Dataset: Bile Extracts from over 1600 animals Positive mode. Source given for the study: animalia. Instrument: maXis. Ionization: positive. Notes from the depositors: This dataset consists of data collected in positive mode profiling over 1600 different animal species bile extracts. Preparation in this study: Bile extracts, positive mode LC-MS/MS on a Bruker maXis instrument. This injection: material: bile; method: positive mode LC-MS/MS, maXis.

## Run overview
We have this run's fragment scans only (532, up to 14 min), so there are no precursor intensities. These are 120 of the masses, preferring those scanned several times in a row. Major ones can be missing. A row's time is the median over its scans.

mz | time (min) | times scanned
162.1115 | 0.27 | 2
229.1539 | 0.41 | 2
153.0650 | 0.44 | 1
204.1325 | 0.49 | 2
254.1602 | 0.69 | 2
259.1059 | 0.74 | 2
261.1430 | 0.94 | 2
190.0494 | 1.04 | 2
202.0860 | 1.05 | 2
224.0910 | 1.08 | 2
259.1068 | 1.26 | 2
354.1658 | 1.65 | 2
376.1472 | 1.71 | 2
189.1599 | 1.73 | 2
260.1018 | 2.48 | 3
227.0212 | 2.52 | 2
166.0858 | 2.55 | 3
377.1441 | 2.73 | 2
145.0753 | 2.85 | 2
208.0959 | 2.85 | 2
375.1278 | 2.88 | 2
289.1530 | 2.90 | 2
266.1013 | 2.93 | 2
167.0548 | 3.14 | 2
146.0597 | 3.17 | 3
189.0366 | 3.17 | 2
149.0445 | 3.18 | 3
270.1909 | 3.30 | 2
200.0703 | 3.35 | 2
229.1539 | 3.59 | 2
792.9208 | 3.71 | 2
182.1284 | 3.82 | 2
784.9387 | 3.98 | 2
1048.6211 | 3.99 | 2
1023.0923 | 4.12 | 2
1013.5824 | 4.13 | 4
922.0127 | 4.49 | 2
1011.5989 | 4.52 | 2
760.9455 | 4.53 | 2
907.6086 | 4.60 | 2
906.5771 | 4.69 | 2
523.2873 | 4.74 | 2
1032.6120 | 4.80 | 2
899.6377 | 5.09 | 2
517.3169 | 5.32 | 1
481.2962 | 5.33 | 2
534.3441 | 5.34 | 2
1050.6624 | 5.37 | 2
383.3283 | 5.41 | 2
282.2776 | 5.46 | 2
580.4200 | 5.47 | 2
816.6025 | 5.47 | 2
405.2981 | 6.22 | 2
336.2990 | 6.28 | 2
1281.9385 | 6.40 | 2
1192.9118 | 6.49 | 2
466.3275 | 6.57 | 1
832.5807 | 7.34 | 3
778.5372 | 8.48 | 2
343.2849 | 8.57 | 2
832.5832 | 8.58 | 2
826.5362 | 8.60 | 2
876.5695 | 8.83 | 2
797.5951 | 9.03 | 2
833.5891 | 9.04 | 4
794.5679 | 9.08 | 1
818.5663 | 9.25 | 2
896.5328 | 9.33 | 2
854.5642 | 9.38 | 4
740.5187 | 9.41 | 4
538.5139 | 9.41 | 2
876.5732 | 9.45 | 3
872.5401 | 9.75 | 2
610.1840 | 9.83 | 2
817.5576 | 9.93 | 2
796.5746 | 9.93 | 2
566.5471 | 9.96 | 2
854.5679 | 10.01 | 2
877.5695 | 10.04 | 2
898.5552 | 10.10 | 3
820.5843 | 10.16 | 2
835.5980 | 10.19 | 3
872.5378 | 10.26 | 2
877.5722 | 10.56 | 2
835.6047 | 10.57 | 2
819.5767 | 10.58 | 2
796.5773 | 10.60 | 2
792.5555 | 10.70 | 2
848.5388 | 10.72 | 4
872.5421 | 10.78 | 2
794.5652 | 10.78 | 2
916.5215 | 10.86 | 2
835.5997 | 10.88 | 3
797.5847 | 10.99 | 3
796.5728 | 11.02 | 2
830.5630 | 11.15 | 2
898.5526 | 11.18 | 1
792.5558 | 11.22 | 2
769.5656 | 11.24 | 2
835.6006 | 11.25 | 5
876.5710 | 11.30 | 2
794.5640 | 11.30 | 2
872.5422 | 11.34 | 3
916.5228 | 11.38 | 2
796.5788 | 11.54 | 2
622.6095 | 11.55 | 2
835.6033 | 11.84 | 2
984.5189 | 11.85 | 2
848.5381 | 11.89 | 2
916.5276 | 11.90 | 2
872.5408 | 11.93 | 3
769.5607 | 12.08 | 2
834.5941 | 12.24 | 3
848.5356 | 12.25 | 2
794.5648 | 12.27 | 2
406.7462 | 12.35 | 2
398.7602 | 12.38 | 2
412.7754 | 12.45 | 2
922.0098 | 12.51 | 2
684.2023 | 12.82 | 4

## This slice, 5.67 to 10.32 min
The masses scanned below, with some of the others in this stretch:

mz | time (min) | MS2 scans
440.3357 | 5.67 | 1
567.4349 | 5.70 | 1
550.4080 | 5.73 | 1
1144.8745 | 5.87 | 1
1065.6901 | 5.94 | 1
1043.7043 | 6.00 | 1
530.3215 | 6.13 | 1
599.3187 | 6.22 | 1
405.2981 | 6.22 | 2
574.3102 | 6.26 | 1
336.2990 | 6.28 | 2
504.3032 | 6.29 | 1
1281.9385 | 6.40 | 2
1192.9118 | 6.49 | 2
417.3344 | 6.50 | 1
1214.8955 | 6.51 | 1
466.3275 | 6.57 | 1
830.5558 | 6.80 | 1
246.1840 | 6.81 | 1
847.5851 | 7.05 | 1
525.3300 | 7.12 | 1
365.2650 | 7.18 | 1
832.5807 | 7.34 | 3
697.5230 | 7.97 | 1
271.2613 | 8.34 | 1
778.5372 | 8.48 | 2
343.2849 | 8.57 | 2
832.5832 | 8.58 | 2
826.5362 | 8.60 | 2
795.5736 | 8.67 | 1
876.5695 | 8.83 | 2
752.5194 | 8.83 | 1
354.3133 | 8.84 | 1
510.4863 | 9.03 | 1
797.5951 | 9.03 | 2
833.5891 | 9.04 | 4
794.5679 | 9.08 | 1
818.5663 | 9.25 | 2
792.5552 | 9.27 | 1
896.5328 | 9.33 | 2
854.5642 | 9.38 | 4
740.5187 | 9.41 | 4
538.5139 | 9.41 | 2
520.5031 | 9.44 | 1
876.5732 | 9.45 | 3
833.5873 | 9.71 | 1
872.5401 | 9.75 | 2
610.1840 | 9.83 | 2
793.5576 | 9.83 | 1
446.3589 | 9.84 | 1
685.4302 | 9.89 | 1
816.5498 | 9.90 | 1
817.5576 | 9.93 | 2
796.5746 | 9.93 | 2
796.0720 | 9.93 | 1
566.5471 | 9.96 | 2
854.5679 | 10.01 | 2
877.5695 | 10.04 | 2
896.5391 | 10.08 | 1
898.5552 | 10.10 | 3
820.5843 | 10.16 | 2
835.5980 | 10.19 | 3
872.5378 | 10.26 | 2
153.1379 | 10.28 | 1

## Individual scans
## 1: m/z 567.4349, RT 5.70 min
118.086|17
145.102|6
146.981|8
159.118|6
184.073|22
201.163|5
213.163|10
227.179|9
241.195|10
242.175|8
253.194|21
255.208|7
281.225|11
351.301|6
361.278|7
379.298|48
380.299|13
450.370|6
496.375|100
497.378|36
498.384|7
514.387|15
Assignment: Ion C32H59N2O6+, likely [M+NH4]+ of C32H55NO6; structure open.
Assigned peaks:
- 514.387 C32H52NO4+ loss of 2 H2O + NH3
- 496.375 C32H50NO3+
- 450.370 C31H48NO+
- 379.298 C22H39N2O3+ loss of C10H20O3
- 351.301 C21H39N2O2+
- 281.225 C21H29+
- 253.194 C19H25+
- 242.175 C13H24NO3+
- 241.195 C18H25+
- 227.179 C17H23+
- 213.163 C16H21+
- 201.163 C15H21+
- 145.102 C11H13+
- 118.086 C5H12NO2+
Ranked candidates for C32H55NO6 [M+NH4]+:
- 0.19 CC(CCCC(C)C1CCC2C3C(O)CC4CC(O)CCC4(C)C3CC(O)C12C)C(=O)NC(C(=O)O)C(C)C (in silico)
- 0.81 not listed

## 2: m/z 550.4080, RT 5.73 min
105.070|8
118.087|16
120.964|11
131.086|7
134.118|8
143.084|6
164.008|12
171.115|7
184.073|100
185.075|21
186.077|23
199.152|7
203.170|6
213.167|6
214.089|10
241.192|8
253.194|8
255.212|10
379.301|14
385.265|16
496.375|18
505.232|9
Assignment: Appears at about the same time as scan 1, and the two masses fit one molecule, C32H55NO6, as [M+NH4]+ there and [M+H]+ here. Going by this scan only: Mass differences fit 3 H2O to 496.375. By mass alone: 134.118 C6H16NO2+, 131.086 C10H11+, 118.087 C5H12NO2+, 105.070 C8H9+.

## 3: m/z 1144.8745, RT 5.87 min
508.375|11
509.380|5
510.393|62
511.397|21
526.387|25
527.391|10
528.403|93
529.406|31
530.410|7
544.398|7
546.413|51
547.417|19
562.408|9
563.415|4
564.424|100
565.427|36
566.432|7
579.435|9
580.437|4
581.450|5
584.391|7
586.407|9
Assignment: Best ion formula, uncertain: C66H118N3O12+. Another ion of the same compound would help confirm this. Much of the strong signal is not assigned to this ion.

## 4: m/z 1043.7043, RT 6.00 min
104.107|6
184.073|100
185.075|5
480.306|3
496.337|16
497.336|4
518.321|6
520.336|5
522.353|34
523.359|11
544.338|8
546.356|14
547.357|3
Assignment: Composition C52H105N2O14P2+; not identified further.
Assigned peaks:
- 104.107 C5H14NO+

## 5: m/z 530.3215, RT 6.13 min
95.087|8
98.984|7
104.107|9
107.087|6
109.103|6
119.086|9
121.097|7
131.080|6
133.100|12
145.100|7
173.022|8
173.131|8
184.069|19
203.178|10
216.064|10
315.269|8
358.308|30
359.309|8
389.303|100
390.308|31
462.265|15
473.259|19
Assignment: Composition C27H49NO7P+; not identified further.
Assigned peaks:
- 389.303 C25H41O3+ loss of C2H8NO4P
- 358.308 C24H40NO+ loss of C3H9O6P
- 315.269 C22H35O+
- 203.178 C15H23+
- 173.131 C13H17+
- 145.100 C11H13+
- 133.100 C10H13+
- 119.086 C9H11+
- 104.107 C5H14NO+
- 98.984 H4O4P+
- 95.087 C7H11+

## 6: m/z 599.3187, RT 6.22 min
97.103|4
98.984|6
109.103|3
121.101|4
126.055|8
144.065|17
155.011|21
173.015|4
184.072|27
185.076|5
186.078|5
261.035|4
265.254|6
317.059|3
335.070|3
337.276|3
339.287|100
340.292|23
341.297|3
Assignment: Ion C27H52O12P+, likely [M+H]+ of C27H51O12P; structure open. Likely class: Glycerophospholipids.
Assigned peaks:
- 339.287 C21H39O3+
- 265.254 C18H33O+
- 121.101 C9H13+
- 98.984 H4O4P+

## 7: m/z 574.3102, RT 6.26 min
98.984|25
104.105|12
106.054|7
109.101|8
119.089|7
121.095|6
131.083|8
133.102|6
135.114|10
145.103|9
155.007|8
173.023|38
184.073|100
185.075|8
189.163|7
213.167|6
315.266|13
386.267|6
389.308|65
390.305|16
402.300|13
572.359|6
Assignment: Tentatively the lipid LPS 22:4 (C28H48NO9P, [M+H]+).
Assigned peaks:
- 402.300 C25H40NO3+ loss of C3H9O6P
- 389.308 C25H41O3+ loss of C3H8NO6P
- 315.266 C22H35O+
- 189.163 C14H21+
- 133.102 C10H13+
- 109.101 C8H13+
- 104.105 C5H14NO+
- 98.984 H4O4P+

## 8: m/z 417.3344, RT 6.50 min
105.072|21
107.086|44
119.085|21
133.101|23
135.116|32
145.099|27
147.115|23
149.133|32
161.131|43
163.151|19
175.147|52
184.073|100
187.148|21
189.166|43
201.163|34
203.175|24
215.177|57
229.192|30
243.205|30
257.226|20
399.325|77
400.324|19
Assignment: Mass differences fit H2O to 399.325. By mass alone: 149.133 C11H17+, 107.086 C8H11+.

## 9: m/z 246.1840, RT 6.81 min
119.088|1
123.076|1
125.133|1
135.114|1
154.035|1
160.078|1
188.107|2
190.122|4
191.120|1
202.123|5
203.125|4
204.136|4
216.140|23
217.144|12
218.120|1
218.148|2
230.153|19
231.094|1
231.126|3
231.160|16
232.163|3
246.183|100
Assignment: Best ion formula, uncertain: C16H24NO+. A better scan would help confirm this.
Assigned peaks:
- 246.183 C16H24NO+ (precursor)
- 230.153 C15H20NO+ loss of CH4
- 204.136 C13H18NO+ loss of C3H6
- 202.123 C13H16NO+ loss of C3H8
- 190.122 C12H16NO+ loss of C4H8
- 188.107 C12H14NO+ loss of C4H10

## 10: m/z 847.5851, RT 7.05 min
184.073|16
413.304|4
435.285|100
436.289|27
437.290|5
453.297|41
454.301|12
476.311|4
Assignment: Composition C54H80NaO6+; not identified further.

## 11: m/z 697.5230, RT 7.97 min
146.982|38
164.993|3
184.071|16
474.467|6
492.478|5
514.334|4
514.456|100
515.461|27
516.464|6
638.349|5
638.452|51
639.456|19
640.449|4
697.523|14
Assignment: [M+Na]+ of SM 32:1;O2, C37H75N2O6P.
Assigned peaks:
- 697.523 C37H75N2NaO6P+ (precursor)
- 638.452 C34H66NNaO6P+ loss of C3H9N
- 146.982 C2H5NaO4P+

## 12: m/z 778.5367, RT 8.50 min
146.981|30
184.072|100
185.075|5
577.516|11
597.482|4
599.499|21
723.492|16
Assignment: Ion C44H77NO8P+, likely [M+H]+ of C44H76NO8P; structure open.
Assigned peaks:
- 723.492 C41H72O8P+ loss of C3H5N
- 577.516 C37H69O4+

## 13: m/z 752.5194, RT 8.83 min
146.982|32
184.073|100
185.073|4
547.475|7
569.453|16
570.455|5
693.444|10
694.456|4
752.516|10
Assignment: Best ion formula, uncertain: C42H75NO8P+.
Assigned peaks:
- 752.516 C42H75NO8P+ (precursor)
- 693.444 C39H66O8P+ loss of C3H9N
- 547.475 C35H63O4+

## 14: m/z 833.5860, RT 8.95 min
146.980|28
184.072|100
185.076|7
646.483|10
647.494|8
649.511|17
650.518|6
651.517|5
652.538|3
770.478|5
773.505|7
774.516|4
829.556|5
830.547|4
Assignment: Probably PC 40:7, C48H82NO8P, as [M+H]+. The selected precursor is its M+1 isotope peak.

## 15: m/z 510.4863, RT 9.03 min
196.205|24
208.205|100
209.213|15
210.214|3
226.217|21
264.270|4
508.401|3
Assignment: Probably Cer 32:1;O2, C32H63NO3, as [M+H]+.
Assigned peaks:
- 226.217 C14H28NO+
- 208.205 C14H26N+
- 196.205 C13H26N+

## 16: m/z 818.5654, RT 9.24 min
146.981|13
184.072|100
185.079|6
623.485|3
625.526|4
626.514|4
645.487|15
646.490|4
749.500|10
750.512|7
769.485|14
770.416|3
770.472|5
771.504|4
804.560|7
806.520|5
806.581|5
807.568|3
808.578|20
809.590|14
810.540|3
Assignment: Best ion formula, uncertain: C47H81NO8P+.
Assigned peaks:
- 750.512 C42H73NO8P+ loss of C5H8
- 645.487 C36H70O7P+ loss of C11H11NO
- 185.079 C9H13O4+

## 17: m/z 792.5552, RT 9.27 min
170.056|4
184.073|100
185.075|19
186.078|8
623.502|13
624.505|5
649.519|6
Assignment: Best ion formula, uncertain: C45H79NO8P+.

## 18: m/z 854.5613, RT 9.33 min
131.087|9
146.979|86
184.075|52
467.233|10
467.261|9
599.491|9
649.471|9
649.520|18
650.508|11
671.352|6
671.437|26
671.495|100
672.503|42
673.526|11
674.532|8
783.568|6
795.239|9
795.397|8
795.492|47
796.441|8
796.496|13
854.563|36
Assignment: Ion C48H82NNaO8P+, likely [M+Na]+ of C48H82NO8P; structure open. Likely class: Glycerophospholipids.
Assigned peaks:
- 795.492 C45H73NaO8P+ loss of C3H9N
- 131.087 C10H11+

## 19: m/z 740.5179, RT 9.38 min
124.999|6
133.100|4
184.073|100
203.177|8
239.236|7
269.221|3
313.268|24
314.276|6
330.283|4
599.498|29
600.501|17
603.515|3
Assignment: Composition C41H75NO8P+; not identified further.
Assigned peaks:
- 599.498 C39H67O4+ loss of C2H8NO4P
- 239.236 C16H31O+
- 203.177 C15H23+
- 124.999 C2H6O4P+

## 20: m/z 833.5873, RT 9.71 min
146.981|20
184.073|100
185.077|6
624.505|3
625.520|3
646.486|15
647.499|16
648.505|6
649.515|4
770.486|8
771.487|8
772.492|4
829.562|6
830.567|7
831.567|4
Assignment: Tentatively the lipid PC 40:7 (C48H82NO8P, [M+H]+). The selected precursor is its M+1 isotope peak.

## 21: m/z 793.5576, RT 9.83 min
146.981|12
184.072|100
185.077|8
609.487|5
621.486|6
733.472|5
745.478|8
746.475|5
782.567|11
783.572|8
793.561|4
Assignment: Best ion formula, uncertain: C45H79NO8P+. The selected precursor is its M+1 isotope peak.

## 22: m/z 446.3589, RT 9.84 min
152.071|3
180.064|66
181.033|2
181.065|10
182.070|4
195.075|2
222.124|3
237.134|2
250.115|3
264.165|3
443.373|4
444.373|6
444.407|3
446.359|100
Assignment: Best ion formula, uncertain: C28H48NO3+. A better scan would help confirm this.
Assigned peaks:
- 446.359 C28H48NO3+ (precursor)
- 181.065 C13H9O+
- 180.064 C9H10NO3+
- 152.071 C8H10NO2+

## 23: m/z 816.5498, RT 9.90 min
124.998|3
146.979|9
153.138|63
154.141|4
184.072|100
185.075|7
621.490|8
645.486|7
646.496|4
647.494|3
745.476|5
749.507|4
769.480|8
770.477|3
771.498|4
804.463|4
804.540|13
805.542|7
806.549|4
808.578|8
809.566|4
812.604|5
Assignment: Ion C47H79NO8P+, likely [M+H]+ of C47H78NO8P; structure open.
Assigned peaks:
- 745.476 C43H70O8P+ loss of C4H9N
- 621.490 C41H65O4+ loss of C6H14NO4P

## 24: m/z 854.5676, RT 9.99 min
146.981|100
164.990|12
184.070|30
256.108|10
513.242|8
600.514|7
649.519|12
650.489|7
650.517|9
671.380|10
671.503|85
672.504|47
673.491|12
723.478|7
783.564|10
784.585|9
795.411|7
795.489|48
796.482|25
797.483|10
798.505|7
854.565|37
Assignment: Ion C48H82NNaO8P+, likely [M+Na]+ of C48H82NO8P; structure open.
Assigned peaks:
- 854.565 C48H82NNaO8P+ (precursor)
- 798.505 C44H74NNaO8P+ loss of C4H8
- 796.482 C44H72NNaO8P+ loss of C4H10
- 795.489 C45H73NaO8P+ loss of C3H9N
- 146.981 C2H5NaO4P+

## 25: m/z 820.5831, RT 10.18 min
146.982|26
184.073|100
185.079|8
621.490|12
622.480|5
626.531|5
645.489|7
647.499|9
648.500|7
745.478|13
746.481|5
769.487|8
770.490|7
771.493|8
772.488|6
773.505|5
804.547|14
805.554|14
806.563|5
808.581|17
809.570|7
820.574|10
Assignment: Ion C47H83NO8P+, likely [M+H]+ of C47H82NO8P; structure open.
Assigned peaks:
- 820.574 C47H83NO8P+ (precursor)
- 806.563 C46H81NO8P+ loss of CH2
- 804.547 C46H79NO8P+ loss of CH4
- 648.500 C35H71NO7P+ loss of C12H12O
- 647.499 C36H72O7P+ loss of C11H11NO
- 645.489 C36H70O7P+ loss of C11H13NO
- 621.490 C41H65O4+

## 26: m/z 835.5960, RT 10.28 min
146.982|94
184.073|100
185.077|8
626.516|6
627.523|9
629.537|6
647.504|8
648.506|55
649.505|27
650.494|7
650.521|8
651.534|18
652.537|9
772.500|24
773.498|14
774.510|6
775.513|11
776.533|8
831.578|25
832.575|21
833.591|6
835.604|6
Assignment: Best ion formula, uncertain: C46H86NNaO8P+. The selected precursor is its M+1 isotope peak.

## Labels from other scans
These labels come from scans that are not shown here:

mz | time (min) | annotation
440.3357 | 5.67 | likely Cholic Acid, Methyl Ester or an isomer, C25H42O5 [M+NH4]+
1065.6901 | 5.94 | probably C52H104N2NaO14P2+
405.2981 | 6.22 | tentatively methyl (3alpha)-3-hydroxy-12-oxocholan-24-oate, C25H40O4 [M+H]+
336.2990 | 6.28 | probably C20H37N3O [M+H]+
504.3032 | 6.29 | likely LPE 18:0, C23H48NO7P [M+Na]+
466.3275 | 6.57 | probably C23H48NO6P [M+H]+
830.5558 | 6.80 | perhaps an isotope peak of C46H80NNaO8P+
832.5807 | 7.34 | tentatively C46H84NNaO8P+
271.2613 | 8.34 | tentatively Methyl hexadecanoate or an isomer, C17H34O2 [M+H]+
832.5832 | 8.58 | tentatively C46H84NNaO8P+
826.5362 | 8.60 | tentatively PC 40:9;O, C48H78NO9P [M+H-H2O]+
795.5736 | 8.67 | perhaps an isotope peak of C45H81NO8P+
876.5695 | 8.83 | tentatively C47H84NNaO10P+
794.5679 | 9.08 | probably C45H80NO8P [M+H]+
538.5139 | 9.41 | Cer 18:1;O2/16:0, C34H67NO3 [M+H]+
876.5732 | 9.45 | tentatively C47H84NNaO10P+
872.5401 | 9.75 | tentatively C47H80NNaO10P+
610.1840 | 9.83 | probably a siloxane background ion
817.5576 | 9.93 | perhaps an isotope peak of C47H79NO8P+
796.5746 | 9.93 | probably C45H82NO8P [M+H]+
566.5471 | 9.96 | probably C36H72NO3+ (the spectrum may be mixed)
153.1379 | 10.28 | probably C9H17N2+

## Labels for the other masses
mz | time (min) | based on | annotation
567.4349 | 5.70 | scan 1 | probably C32H55NO6 [M+NH4]+
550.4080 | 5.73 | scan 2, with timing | probably [M+H]+ of the molecule that gives 567.4349 (C32H55NO6)
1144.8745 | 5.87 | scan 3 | tentatively C66H118N3O12+ (the spectrum may be mixed)
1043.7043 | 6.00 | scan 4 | C52H105N2O14P2+
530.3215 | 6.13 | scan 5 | C27H49NO7P+
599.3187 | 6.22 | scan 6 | probably C27H51O12P [M+H]+
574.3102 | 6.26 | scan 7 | tentatively LPS 22:4, C28H48NO9P [M+H]+
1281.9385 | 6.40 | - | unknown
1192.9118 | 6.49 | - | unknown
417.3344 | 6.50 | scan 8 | unknown
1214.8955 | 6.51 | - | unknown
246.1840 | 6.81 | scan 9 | tentatively C16H24NO+
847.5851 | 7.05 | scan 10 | C54H80NaO6+
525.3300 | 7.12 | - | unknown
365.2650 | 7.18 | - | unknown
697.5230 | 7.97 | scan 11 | SM 32:1;O2, C37H75N2O6P [M+Na]+
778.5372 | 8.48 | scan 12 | probably C44H76NO8P [M+H]+
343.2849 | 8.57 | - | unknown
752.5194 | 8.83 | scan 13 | tentatively C42H75NO8P+
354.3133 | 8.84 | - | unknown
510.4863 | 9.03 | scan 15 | likely Cer 32:1;O2, C32H63NO3 [M+H]+
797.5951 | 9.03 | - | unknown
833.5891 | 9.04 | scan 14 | perhaps an isotope peak of C48H83NO8P+
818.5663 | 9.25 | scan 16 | tentatively C47H81NO8P+
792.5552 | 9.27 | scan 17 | tentatively C45H79NO8P+
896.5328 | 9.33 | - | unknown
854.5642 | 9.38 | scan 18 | probably C48H82NO8P [M+Na]+
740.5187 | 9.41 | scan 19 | C41H75NO8P+
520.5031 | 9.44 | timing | probably [M+H-H2O]+ of the molecule that gives 538.5139 (Cer 18:1;O2/16:0)
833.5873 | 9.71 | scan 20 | perhaps an isotope peak of C48H83NO8P+
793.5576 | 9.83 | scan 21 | perhaps an isotope peak of C45H79NO8P+
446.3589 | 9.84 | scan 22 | tentatively C28H48NO3+
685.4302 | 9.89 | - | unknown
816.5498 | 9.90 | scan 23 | probably C47H78NO8P [M+H]+
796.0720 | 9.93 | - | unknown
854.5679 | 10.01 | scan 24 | probably C48H82NO8P [M+Na]+
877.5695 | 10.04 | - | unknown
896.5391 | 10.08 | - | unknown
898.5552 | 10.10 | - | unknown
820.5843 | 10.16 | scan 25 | probably C47H82NO8P [M+H]+
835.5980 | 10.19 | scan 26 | perhaps an isotope peak of C46H86NNaO8P+
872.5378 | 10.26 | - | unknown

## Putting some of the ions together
- At 5.70 min, 2 masses probably come from one molecule, C32H55NO6: 567.4349 [M+NH4]+ and 550.4080 [M+H]+.
- At 9.41 min, 2 masses probably come from one molecule, Cer 18:1;O2/16:0 (C34H67NO3): 538.5139 [M+H]+ and 520.5031 [M+H-H2O]+.